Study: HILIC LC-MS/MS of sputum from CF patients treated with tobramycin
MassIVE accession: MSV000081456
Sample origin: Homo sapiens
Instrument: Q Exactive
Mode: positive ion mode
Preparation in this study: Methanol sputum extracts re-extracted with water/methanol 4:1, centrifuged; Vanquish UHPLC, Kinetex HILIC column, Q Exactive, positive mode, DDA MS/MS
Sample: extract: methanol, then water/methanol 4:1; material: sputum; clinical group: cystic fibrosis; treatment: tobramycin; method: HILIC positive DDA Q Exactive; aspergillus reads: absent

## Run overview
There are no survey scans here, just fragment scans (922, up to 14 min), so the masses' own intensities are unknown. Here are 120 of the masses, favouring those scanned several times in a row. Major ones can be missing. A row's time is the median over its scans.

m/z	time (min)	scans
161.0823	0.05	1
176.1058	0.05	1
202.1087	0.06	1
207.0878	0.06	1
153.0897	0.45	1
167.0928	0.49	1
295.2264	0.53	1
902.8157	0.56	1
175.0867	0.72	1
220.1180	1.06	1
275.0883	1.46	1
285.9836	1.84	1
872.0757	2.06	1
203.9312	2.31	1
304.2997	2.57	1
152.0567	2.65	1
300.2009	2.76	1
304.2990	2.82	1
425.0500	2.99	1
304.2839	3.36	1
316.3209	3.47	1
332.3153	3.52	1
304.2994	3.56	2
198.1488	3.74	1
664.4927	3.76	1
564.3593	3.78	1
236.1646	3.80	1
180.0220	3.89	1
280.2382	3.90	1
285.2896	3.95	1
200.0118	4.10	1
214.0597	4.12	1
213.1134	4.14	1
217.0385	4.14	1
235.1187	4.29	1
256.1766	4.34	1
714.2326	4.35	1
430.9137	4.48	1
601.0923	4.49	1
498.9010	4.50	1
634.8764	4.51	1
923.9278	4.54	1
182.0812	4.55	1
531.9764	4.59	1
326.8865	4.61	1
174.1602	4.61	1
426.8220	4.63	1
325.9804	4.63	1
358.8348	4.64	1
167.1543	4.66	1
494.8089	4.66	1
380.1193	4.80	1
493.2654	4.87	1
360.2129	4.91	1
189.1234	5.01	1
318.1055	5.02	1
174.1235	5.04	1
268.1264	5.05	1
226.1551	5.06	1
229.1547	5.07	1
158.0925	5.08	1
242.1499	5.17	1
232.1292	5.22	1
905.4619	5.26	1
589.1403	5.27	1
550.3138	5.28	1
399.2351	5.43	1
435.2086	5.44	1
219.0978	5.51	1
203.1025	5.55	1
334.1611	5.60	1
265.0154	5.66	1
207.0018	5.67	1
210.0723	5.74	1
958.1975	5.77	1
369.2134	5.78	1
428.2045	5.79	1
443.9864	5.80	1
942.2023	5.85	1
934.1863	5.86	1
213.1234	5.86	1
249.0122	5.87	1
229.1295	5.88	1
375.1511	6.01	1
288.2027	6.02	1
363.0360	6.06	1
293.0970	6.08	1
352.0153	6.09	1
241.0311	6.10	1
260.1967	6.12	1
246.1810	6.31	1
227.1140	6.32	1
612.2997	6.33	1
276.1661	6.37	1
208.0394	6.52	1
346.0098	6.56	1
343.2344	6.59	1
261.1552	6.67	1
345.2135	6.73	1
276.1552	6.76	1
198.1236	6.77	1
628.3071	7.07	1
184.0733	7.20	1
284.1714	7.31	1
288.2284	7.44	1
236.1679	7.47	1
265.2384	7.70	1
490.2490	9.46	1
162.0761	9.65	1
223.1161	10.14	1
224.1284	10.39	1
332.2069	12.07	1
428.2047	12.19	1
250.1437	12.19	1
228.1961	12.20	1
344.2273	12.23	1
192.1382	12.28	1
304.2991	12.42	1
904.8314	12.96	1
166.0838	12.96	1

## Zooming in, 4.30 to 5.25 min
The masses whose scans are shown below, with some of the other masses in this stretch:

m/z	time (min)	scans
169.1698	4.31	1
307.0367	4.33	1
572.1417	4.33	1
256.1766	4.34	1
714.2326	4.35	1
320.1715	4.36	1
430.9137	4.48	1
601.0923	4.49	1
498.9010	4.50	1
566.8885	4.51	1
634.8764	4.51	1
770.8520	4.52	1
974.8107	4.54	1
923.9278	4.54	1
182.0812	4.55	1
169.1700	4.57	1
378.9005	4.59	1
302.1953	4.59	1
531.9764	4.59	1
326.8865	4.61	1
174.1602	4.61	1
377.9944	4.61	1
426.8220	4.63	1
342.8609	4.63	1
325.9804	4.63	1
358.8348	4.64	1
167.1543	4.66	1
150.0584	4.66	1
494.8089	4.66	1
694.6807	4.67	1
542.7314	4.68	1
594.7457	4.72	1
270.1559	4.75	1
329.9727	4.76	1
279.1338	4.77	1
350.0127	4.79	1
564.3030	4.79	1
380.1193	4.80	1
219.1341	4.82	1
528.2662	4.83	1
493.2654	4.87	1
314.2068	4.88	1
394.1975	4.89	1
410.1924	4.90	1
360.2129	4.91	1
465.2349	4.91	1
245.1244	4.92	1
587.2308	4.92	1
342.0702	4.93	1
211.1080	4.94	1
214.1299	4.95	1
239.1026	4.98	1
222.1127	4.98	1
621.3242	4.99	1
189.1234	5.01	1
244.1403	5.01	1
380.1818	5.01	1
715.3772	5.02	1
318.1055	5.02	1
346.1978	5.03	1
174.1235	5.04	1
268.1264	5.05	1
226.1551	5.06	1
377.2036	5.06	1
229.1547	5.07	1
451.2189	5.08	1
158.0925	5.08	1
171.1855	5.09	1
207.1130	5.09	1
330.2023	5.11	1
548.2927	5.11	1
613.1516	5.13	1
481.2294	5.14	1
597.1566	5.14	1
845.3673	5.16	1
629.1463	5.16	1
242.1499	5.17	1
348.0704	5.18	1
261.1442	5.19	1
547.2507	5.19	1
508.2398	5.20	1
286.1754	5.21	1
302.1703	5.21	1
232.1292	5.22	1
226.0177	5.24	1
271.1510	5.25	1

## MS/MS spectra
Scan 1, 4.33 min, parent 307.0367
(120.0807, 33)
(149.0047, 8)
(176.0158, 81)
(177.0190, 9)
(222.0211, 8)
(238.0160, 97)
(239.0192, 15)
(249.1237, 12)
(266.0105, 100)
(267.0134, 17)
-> Candidate ion formulas, none certain: C13H11N2O5S+, score 0.15. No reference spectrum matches.

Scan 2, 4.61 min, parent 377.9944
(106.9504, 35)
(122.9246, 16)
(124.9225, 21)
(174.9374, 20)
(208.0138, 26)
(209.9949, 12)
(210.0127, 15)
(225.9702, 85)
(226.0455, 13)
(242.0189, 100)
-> Candidate ion formulas, none certain: C12H15Cl2NNaO5S+, score 0.08. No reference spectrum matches.

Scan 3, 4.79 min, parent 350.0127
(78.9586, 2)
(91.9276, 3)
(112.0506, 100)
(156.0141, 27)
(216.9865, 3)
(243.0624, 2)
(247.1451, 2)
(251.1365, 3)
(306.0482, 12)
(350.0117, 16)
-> No formula scored well. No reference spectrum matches.

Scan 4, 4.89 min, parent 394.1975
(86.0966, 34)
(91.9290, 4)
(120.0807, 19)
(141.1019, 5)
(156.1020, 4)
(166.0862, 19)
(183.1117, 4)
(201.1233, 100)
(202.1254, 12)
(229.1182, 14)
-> Tentatively Asp-Ile-Phe, CCC(C)C(NC(=O)C(N)CC(=O)O)C(=O)NC(Cc1ccccc1)C(=O)O or a related isomer (C19H27N3O6, [M+H]+).

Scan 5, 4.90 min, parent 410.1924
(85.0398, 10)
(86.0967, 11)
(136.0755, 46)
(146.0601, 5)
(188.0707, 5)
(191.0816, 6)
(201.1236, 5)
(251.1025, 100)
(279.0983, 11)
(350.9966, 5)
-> C19H28N3O7+; most likely C19H27N3O7 as [M+H]+. No structure assigned.
Candidates for C19H27N3O7 [M+H]+, with the chance of each: Asp-Tyr-Leu, CC(C)CC(NC(=O)C(Cc1ccc(O)cc1)NC(=O)C(N)CC(=O)O)C(=O)O (0.27) | Asp-Tyr-Ile, CCC(C)C(NC(=O)C(Cc1ccc(O)cc1)NC(=O)C(N)CC(=O)O)C(=O)O (0.17) | something else (0.56)

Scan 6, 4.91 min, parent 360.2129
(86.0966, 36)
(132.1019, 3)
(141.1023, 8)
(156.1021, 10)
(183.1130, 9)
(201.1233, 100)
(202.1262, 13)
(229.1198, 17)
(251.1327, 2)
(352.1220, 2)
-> C16H30N3O6+; most likely C16H29N3O6 as [M+H]+. No structure assigned.
Candidates for C16H29N3O6 [M+H]+, with the chance of each: Asp-Ile-Ile, CCC(C)C(NC(=O)C(NC(=O)C(N)CC(=O)O)C(C)CC)C(=O)O (0.11) | Asp-Leu-Ile, CCC(C)C(NC(=O)C(CC(C)C)NC(=O)C(N)CC(=O)O)C(=O)O (0.08) | Asp-Leu-Leu, CC(C)CC(NC(=O)C(CC(C)C)NC(=O)C(N)CC(=O)O)C(=O)O (0.07) | Asp-Ile-Leu, CCC(C)C(NC(=O)C(N)CC(=O)O)C(=O)NC(CC(C)C)C(=O)O (0.07) | something else (0.67)

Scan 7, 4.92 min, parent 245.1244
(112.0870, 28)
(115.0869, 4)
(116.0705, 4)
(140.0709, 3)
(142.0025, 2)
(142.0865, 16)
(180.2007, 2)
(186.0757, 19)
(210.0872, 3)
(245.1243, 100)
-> C9H17N4O4+; most likely C9H16N4O4 as [M+H]+. No structure assigned. Class: Carboxylic acids and derivatives.
Candidates for C9H16N4O4 [M+H]+, with the chance of each: CC(=O)C(=O)NC(CCCNC(=N)N)C(=O)O (in silico) (0.05) | CC(=O)C(=O)OC(=O)C(N)CCCN=C(N)N (0.05) | N=C(N)NCCC(O)C(C(=O)O)N1CCC1=O (0.04) | something else (0.86)

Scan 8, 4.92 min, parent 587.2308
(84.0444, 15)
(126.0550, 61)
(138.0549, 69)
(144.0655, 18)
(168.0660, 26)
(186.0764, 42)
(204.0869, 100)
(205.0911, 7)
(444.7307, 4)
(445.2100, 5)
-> C22H39N2O16+; most likely C22H38N2O16 as [M+H]+. No structure assigned. Class: Organooxygen compounds.
Candidates for C22H38N2O16 [M+H]+, with the chance of each: beta-Gal-(1->3)-[beta-GlcNAc-(1->6)]-GalNAc, CC(=O)NC1C(OCC2OC(O)C(NC(C)=O)C(OC3OC(CO)C(O)C(O)C3O)C2O)OC(CO)C(O)C1O (0.22) | something else (0.78)

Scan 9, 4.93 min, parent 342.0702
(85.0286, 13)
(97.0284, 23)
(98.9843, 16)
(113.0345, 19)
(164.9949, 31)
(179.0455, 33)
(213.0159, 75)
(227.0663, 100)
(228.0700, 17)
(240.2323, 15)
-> By mass alone: 113.0345 C4H5N2O2+, 97.0284 C5H5O2+, 85.0286 C4H5O2+. Candidate ion formulas, none certain: C9H17N3O9P+, score 0.36; C14H13N3NaO6+, score 0.09. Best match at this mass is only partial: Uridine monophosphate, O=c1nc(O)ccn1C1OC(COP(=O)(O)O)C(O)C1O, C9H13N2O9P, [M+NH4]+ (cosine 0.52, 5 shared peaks).

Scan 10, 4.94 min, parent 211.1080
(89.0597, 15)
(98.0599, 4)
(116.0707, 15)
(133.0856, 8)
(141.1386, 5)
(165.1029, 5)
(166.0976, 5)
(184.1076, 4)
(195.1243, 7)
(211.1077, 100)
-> Neutral losses: CH2O2 to 165.1029. Ion formula probably C10H15N2O3+.

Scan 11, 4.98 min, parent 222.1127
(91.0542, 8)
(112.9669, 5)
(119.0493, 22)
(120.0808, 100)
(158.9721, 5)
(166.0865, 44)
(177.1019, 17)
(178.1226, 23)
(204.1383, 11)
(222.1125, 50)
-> [M+H]+ of C12H15NO3; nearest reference CCC(=O)NC(Cc1ccccc1)C(=O)O, or a close isomer.

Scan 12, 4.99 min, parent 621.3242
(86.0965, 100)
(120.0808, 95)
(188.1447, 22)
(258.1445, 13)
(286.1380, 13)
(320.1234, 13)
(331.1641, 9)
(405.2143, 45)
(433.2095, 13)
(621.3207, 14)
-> C29H45N6O9+; most likely C29H44N6O9 as [M+H]+. No structure assigned.

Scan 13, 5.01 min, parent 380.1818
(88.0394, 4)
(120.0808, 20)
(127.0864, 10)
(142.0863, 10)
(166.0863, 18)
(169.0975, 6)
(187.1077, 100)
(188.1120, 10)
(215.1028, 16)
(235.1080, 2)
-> Likely Asp-Val-Phe, CC(C)C(NC(=O)C(N)CC(=O)O)C(=O)NC(Cc1ccccc1)C(=O)O or a close isomer (C18H25N3O6, [M+H]+).

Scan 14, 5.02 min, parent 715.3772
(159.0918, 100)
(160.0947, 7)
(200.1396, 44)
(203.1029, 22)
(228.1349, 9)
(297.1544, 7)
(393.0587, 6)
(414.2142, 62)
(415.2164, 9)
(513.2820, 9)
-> C34H51N8O9+; most likely C34H50N8O9 as [M+H]+. No structure assigned.

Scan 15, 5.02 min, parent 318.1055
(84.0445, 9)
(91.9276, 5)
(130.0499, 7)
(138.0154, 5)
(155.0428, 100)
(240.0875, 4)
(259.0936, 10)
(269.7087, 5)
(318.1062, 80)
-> C13H17N3NaO5+; most likely C13H17N3O5 as [M+Na]+. No structure assigned.
Candidates for C13H17N3O5 [M+Na]+, with the chance of each: Asparaginyl-Tyrosine, NC(=O)CC(N)C(=O)NC(Cc1ccc(O)cc1)C(=O)O (0.06) | Tyrosyl-Asparagine, NC(=O)CC(NC(=O)C(N)Cc1ccc(O)cc1)C(=O)O (0.05) | something else (0.89)

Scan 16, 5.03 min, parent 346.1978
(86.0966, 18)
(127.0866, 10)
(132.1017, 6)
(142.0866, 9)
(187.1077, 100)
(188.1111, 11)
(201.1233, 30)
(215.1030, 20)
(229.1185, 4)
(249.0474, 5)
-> C15H28N3O6+; most likely C15H27N3O6 as [M+H]+. No structure assigned.
Candidates for C15H27N3O6 [M+H]+, with the chance of each: Asp-Val-Ile, CCC(C)C(NC(=O)C(NC(=O)C(N)CC(=O)O)C(C)C)C(=O)O (0.04) | Asp-Val-Leu, CC(C)CC(NC(=O)C(NC(=O)C(N)CC(=O)O)C(C)C)C(=O)O (0.04) | Val-Asp-Ile, CCC(C)C(NC(=O)C(CC(=O)O)NC(=O)C(N)C(C)C)C(=O)O (0.04) | something else (0.88)

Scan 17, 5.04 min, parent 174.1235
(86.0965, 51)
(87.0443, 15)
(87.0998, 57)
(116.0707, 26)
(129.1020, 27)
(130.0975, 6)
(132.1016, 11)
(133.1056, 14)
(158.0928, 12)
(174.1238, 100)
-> Neutral losses: CH3NO to 129.1020. Ion formula probably C7H16N3O2+.

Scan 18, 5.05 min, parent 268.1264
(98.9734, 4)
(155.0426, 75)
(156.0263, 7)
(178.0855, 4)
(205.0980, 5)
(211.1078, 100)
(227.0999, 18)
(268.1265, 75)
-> Ion formula probably C10H19N3NaO4+. Another ion of the same compound would help confirm this.

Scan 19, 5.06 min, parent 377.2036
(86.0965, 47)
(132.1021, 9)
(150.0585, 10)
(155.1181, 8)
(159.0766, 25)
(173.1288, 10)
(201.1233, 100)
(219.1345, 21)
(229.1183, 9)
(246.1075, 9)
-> Ion formula probably C15H29N4O7+.

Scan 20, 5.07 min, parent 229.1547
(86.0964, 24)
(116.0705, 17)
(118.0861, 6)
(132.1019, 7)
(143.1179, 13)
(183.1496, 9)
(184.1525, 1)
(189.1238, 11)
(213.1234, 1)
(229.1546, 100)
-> C11H21N2O3+; most likely C11H20N2O3 as [M+H]+. No structure assigned.
Candidates for C11H20N2O3 [M+H]+, with the chance of each: Leucylproline, CC(C)CC(N)C(=O)N1CCCC1C(=O)O (0.07) | Pro-ile, CCC(C)C(NC(=O)C1CCCN1)C(=O)O (0.04) | something else (0.89)

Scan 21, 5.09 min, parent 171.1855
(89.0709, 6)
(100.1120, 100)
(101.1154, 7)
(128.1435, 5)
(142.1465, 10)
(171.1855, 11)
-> C10H23N2+; most likely C10H22N2 as [M+H]+. No structure assigned.

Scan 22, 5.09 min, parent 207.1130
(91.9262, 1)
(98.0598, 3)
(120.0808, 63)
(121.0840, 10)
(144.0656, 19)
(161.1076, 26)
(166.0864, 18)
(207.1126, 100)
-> C11H15N2O2+; most likely C11H14N2O2 as [M+H]+. No structure assigned.
Candidates for C11H14N2O2 [M+H]+, with the chance of each: CC(=N)NC(Cc1ccccc1)C(=O)O (in silico) (0.20) | something else (0.80)

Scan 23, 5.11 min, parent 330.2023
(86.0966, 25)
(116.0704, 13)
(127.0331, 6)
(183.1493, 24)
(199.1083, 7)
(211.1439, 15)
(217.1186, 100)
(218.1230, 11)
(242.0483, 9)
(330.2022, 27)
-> C15H28N3O5+; most likely C15H27N3O5 as [M+H]+. No structure assigned.

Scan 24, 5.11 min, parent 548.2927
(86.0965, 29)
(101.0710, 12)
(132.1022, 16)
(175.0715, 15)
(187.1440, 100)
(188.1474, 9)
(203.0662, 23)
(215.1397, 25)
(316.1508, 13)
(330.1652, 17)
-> C23H42N5O10+; most likely C23H41N5O10 as [M+H]+. No structure assigned. Class: Carboxylic acids and derivatives.

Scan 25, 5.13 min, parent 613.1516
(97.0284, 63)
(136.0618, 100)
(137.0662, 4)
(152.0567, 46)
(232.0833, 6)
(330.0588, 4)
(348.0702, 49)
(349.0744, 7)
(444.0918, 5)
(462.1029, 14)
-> C20H26N10O11P+; most likely C20H25N10O11P as [M+H]+. No structure assigned. Class: Purine nucleotides.
Candidates for C20H25N10O11P [M+H]+, with the chance of each: Nc1nc2c(ncn2C2OC(CO)C(OP(=O)(O)OCC3OC(n4cnc5c(N)ncnc54)C(O)C3O)C2O)c(=O)[nH]1 (0.14) | Nc1nc2c(ncn2C2OC(CO)C(O)C2OP(=O)(O)OCC2OC(n3cnc4c(N)ncnc43)C(O)C2O)c(=O)[nH]1 (0.10) | Nc1nc2c(ncn2C2OC(COP(=O)(O)OC3C(CO)OC(n4cnc5c(N)ncnc54)C3O)C(O)C2O)c(=O)[nH]1 (0.08) | something else (0.68)

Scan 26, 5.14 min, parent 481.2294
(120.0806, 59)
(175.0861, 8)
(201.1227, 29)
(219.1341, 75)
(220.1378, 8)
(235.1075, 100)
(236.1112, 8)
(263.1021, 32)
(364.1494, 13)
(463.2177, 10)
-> C22H33N4O8+; most likely C22H32N4O8 as [M+H]+. No structure assigned.
Candidates for C22H32N4O8 [M+H]+, with the chance of each: CCC(C)C(NC(=O)C(CO)NC(=O)C(Cc1ccccc1)NC(=O)C(N)CC(=O)O)C(=O)O (0.07) | CC(C)CC(NC(=O)C(CC(=O)O)NC(=O)C(N)Cc1ccccc1)C(=O)NC(CO)C(=O)O (in silico) (0.04) | CC(C)CC(NC(=O)C(Cc1ccccc1)NC(=O)C(N)CC(=O)O)C(=O)NC(CO)C(=O)O (in silico) (0.03) | something else (0.86)

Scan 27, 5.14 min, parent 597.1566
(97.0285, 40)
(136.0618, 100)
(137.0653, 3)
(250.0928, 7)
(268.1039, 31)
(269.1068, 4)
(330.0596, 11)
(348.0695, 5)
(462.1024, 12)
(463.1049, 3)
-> Tentatively Nc1ncnc2c1ncn2C1OC(COP(=O)(O)OC2C(CO)OC(n3cnc4c(N)ncnc43)C2O)C(O)C1O or a related isomer (C20H25N10O10P, [M+H]+).
Candidates for C20H25N10O10P [M+H]+, with the chance of each: Nc1ncnc2c1ncn2C1OC(COP(=O)(O)OC2C(CO)OC(n3cnc4c(N)ncnc43)C2O)C(O)C1O (0.32) | Nc1ncnc2c1ncn2C1OC(COP(=O)(O)OC2C(O)C(CO)OC2n2cnc3c(N)ncnc32)C(O)C1O (0.10) | Nc1ncnc2c1ncn2C1OC(COP(=O)(O)OCC2OC(n3cnc4c(N)ncnc43)C(O)C2O)C(O)C1O (0.04) | COC1OC(n2cnc3c(N)ncnc32)C(O)C1OP(=O)(O)OCC1OC(n2cnc3c(N)ncnc32)C(O)C1O (0.04) | something else (0.50)

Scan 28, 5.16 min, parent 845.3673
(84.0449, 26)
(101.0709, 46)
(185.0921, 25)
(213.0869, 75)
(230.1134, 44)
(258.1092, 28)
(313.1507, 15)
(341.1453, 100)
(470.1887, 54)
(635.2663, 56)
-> By mass alone: 101.0709 C4H9N2O+, 84.0449 C4H6NO+. No formula scored well. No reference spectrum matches.

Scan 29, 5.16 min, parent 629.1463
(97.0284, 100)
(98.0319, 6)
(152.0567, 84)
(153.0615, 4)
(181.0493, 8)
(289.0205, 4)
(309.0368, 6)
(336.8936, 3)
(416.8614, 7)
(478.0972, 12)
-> C20H26N10O12P+; most likely C20H25N10O12P as [M+H]+. No structure assigned. Class: Purine nucleotides.
Candidates for C20H25N10O12P [M+H]+, with the chance of each: Nc1nc2c(ncn2C2OC(COP(=O)(O)OC3C(CO)OC(n4cnc5c(=O)[nH]c(N)nc54)C3O)C(O)C2O)c(=O)[nH]1 (0.26) | Nc1nc2c(ncn2C2OC(COP(=O)(O)OC3C(O)C(CO)OC3n3cnc4c(=O)[nH]c(N)nc43)C(O)C2O)c(=O)[nH]1 (0.15) | Nc1nc2c(ncn2C2OC(COP(=O)(O)OCC3OC(n4cnc5c(=O)[nH]c(N)nc54)C(O)C3O)C(O)C2O)c(=O)[nH]1 (0.09) | something else (0.50)

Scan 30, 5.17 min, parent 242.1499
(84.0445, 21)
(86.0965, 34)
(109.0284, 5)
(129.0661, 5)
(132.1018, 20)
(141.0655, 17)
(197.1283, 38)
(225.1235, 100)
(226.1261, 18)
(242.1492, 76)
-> Neutral losses: NH3 to 225.1235, CH3NO to 197.1283. Tentatively CC(C)CC1NC(=O)C(CCC(N)=O)NC1=O or a related isomer (C11H19N3O3, [M+H]+). Class: Carboxylic acids and derivatives.
Candidates for C11H19N3O3 [M+H]+, with the chance of each: CC(C)CC1NC(=O)C(CCC(N)=O)NC1=O (0.36) | 3-(5-butan-2-yl-3,6-dioxopiperazin-2-yl)propanamide, CCC(C)C1NC(=O)C(CCC(N)=O)NC1=O (in silico) (0.03) | something else (0.61)

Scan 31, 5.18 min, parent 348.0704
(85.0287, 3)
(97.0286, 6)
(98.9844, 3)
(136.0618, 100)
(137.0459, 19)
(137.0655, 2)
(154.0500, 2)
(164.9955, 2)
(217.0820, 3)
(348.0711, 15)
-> [M+H]+ of C10H14N5O7P, probably adenosine 5'-monophosphate, Nc1ncnc2c1ncn2C1OC(COP(=O)(O)O)C(O)C1O.
Candidates for C10H14N5O7P [M+H]+, with the chance of each: adenosine 5'-monophosphate, Nc1ncnc2c1ncn2C1OC(COP(=O)(O)O)C(O)C1O (0.77) | 2'-Adenylic acid, Nc1ncnc2c1ncn2C1OC(CO)C(O)C1OP(=O)(O)O (0.05) | 3'-AMP, Nc1ncnc2c1ncn2C1OC(CO)C(OP(=O)(O)O)C1O (0.04) | 7-(5-O-phosphono-ribofuranosyl)-7H-purin-2-amine, N=c1nc2ncn(C3OC(COP(=O)(O)O)C(O)C3O)c2c[nH]1 (0.03) | something else (0.11)

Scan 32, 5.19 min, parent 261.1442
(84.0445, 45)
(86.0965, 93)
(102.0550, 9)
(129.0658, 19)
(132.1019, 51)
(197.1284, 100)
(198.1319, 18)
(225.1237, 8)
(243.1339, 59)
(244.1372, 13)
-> C11H21N2O5+; most likely C11H20N2O5 as [M+H]+. No structure assigned.
Candidates for C11H20N2O5 [M+H]+, with the chance of each: Glu-Leu, CC(C)CC(NC(=O)C(N)CCC(=O)O)C(=O)O (0.19) | glutamylisoleucine, CCC(C)C(NC(=O)C(N)CCC(=O)O)C(=O)O (0.10) | something else (0.71)

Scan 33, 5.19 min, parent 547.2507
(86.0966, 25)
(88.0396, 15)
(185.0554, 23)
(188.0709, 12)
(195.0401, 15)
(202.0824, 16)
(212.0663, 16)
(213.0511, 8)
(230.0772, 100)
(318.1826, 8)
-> C25H35N6O8+; most likely C25H34N6O8 as [M+H]+. No structure assigned.
Candidates for C25H34N6O8 [M+H]+, with the chance of each: CCC(C)C(NC(=O)C(CC(N)=O)NC(=O)C(N)CC(=O)O)C(=O)NC(Cc1c[nH]c2ccccc12)C(=O)O (in silico) (0.10) | CC(C)CC(NC(=O)C(CC(N)=O)NC(=O)C(N)CC(=O)O)C(=O)NC(Cc1c[nH]c2ccccc12)C(=O)O (in silico) (0.10) | something else (0.80)

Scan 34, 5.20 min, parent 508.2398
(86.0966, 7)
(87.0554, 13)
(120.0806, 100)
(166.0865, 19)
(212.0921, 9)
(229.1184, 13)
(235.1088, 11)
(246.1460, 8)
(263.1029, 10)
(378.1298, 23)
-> C23H34N5O8+; most likely C23H33N5O8 as [M+H]+. No structure assigned.
Candidates for C23H33N5O8 [M+H]+, with the chance of each: CC(C)CC(NC(=O)C(CC(N)=O)NC(=O)C(CC(=O)O)NC(=O)C(N)Cc1ccccc1)C(=O)O (in silico) (0.06) | CCC(C)C(NC(=O)C(CC(N)=O)NC(=O)C(CC(=O)O)NC(=O)C(N)Cc1ccccc1)C(=O)O (in silico) (0.06) | something else (0.88)

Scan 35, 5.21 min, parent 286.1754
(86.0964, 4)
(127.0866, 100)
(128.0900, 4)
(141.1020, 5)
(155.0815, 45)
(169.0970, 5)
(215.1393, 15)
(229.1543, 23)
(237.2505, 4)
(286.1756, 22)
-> C13H24N3O4+; most likely C13H23N3O4 as [M+H]+. No structure assigned. Class: Polypeptides.
Candidates for C13H23N3O4 [M+H]+, with the chance of each: Gly-Pro-Leu, CC(C)CC(NC(=O)C1CCCN1C(=O)CN)C(=O)O (0.23) | Gly-Pro-Ile, CCC(C)C(NC(=O)C1CCCN1C(=O)CN)C(=O)O (0.19) | something else (0.58)

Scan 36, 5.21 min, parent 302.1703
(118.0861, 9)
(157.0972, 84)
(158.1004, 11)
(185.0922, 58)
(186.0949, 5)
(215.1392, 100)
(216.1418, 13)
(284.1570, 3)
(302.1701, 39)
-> Tentatively Ser-Pro-Val, CC(C)C(NC(=O)C1CCCN1C(=O)C(N)CO)C(=O)O or a related isomer (C13H23N3O5, [M+H]+). Class: Carboxylic acids and derivatives.

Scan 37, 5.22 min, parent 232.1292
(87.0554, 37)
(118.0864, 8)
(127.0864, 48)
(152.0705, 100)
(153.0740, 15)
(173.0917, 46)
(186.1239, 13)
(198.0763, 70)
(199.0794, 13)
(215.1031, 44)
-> C9H18N3O4+; most likely C9H17N3O4 as [M+H]+. No structure assigned.
Candidates for C9H17N3O4 [M+H]+, with the chance of each: Asn-Val, CC(C)C(NC(=O)C(N)CC(N)=O)C(=O)O (0.34) | something else (0.66)

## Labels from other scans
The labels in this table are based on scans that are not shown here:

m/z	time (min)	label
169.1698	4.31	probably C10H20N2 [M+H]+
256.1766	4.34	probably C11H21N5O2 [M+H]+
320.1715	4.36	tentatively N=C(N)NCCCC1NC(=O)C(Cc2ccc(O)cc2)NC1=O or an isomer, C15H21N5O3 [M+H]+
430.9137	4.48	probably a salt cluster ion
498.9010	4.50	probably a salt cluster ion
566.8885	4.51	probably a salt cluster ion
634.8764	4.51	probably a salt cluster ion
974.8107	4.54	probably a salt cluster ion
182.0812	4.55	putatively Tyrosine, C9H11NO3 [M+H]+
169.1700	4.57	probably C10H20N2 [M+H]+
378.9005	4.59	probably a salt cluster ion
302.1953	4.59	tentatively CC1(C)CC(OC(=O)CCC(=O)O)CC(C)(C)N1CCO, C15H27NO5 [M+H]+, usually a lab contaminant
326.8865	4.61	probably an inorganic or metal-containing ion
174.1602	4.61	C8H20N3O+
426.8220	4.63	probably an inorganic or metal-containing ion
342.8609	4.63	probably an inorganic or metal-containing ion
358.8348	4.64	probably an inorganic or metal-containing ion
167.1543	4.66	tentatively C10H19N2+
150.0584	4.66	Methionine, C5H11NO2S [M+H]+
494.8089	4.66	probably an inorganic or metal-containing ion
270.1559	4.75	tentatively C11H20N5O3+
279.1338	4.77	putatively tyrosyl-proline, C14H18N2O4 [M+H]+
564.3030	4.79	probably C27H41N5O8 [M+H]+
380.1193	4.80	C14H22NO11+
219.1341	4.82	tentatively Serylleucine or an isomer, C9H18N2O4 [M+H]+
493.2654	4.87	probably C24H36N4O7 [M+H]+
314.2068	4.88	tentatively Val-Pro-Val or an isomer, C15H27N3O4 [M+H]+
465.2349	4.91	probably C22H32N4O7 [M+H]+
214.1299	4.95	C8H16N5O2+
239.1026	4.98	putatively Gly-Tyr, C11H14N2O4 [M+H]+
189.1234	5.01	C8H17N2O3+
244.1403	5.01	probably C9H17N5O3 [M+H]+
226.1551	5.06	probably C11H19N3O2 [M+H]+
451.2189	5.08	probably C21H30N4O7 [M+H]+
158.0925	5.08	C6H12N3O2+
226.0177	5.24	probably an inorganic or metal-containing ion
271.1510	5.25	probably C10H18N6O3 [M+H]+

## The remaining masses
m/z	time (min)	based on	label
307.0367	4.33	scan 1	unknown
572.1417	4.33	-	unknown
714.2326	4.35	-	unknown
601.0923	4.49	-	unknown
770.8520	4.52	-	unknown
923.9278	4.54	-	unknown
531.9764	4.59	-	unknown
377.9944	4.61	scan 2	unknown
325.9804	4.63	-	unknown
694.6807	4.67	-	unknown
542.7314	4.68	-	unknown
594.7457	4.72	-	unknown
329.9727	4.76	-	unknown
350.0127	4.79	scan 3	unknown
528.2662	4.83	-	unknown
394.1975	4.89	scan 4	tentatively Asp-Ile-Phe or an isomer, C19H27N3O6 [M+H]+
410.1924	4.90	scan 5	probably C19H27N3O7 [M+H]+
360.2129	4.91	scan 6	probably C16H29N3O6 [M+H]+
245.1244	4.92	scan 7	probably C9H16N4O4 [M+H]+
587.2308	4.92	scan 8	probably C22H38N2O16 [M+H]+
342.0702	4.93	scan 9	unknown
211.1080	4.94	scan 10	tentatively C10H15N2O3+
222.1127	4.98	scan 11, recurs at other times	tentatively CCC(=O)NC(Cc1ccccc1)C(=O)O or an isomer, C12H15NO3 [M+H]+ (perhaps background, or a peak's tail)
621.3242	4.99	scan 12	probably C29H44N6O9 [M+H]+
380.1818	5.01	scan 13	likely Asp-Val-Phe or an isomer, C18H25N3O6 [M+H]+
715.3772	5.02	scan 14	probably C34H50N8O9 [M+H]+
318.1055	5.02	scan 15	probably C13H17N3O5 [M+Na]+
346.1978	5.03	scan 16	probably C15H27N3O6 [M+H]+
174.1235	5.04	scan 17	tentatively C7H16N3O2+
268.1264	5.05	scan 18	tentatively C10H19N3NaO4+
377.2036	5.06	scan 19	tentatively C15H29N4O7+
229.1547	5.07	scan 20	probably C11H20N2O3 [M+H]+
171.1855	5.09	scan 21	probably C10H22N2 [M+H]+
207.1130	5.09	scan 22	probably C11H14N2O2 [M+H]+
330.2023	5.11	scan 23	probably C15H27N3O5 [M+H]+
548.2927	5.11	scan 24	probably C23H41N5O10 [M+H]+
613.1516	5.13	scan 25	probably C20H25N10O11P [M+H]+
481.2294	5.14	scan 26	probably C22H32N4O8 [M+H]+
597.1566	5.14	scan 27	tentatively Nc1ncnc2c1ncn2C1OC(COP(=O)(O)OC2C(CO)OC(n3cnc4c(N)ncnc43)C2O)C(O)C1O or an isomer, C20H25N10O10P [M+H]+
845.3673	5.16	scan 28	unknown
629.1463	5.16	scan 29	probably C20H25N10O12P [M+H]+
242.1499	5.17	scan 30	tentatively CC(C)CC1NC(=O)C(CCC(N)=O)NC1=O or an isomer, C11H19N3O3 [M+H]+
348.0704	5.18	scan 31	likely adenosine 5'-monophosphate, C10H14N5O7P [M+H]+
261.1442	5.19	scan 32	probably C11H20N2O5 [M+H]+
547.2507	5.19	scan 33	probably C25H34N6O8 [M+H]+
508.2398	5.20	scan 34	probably C23H33N5O8 [M+H]+
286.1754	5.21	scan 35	probably C13H23N3O4 [M+H]+
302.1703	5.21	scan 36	tentatively Ser-Pro-Val or an isomer, C13H23N3O5 [M+H]+
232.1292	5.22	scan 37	probably C9H17N3O4 [M+H]+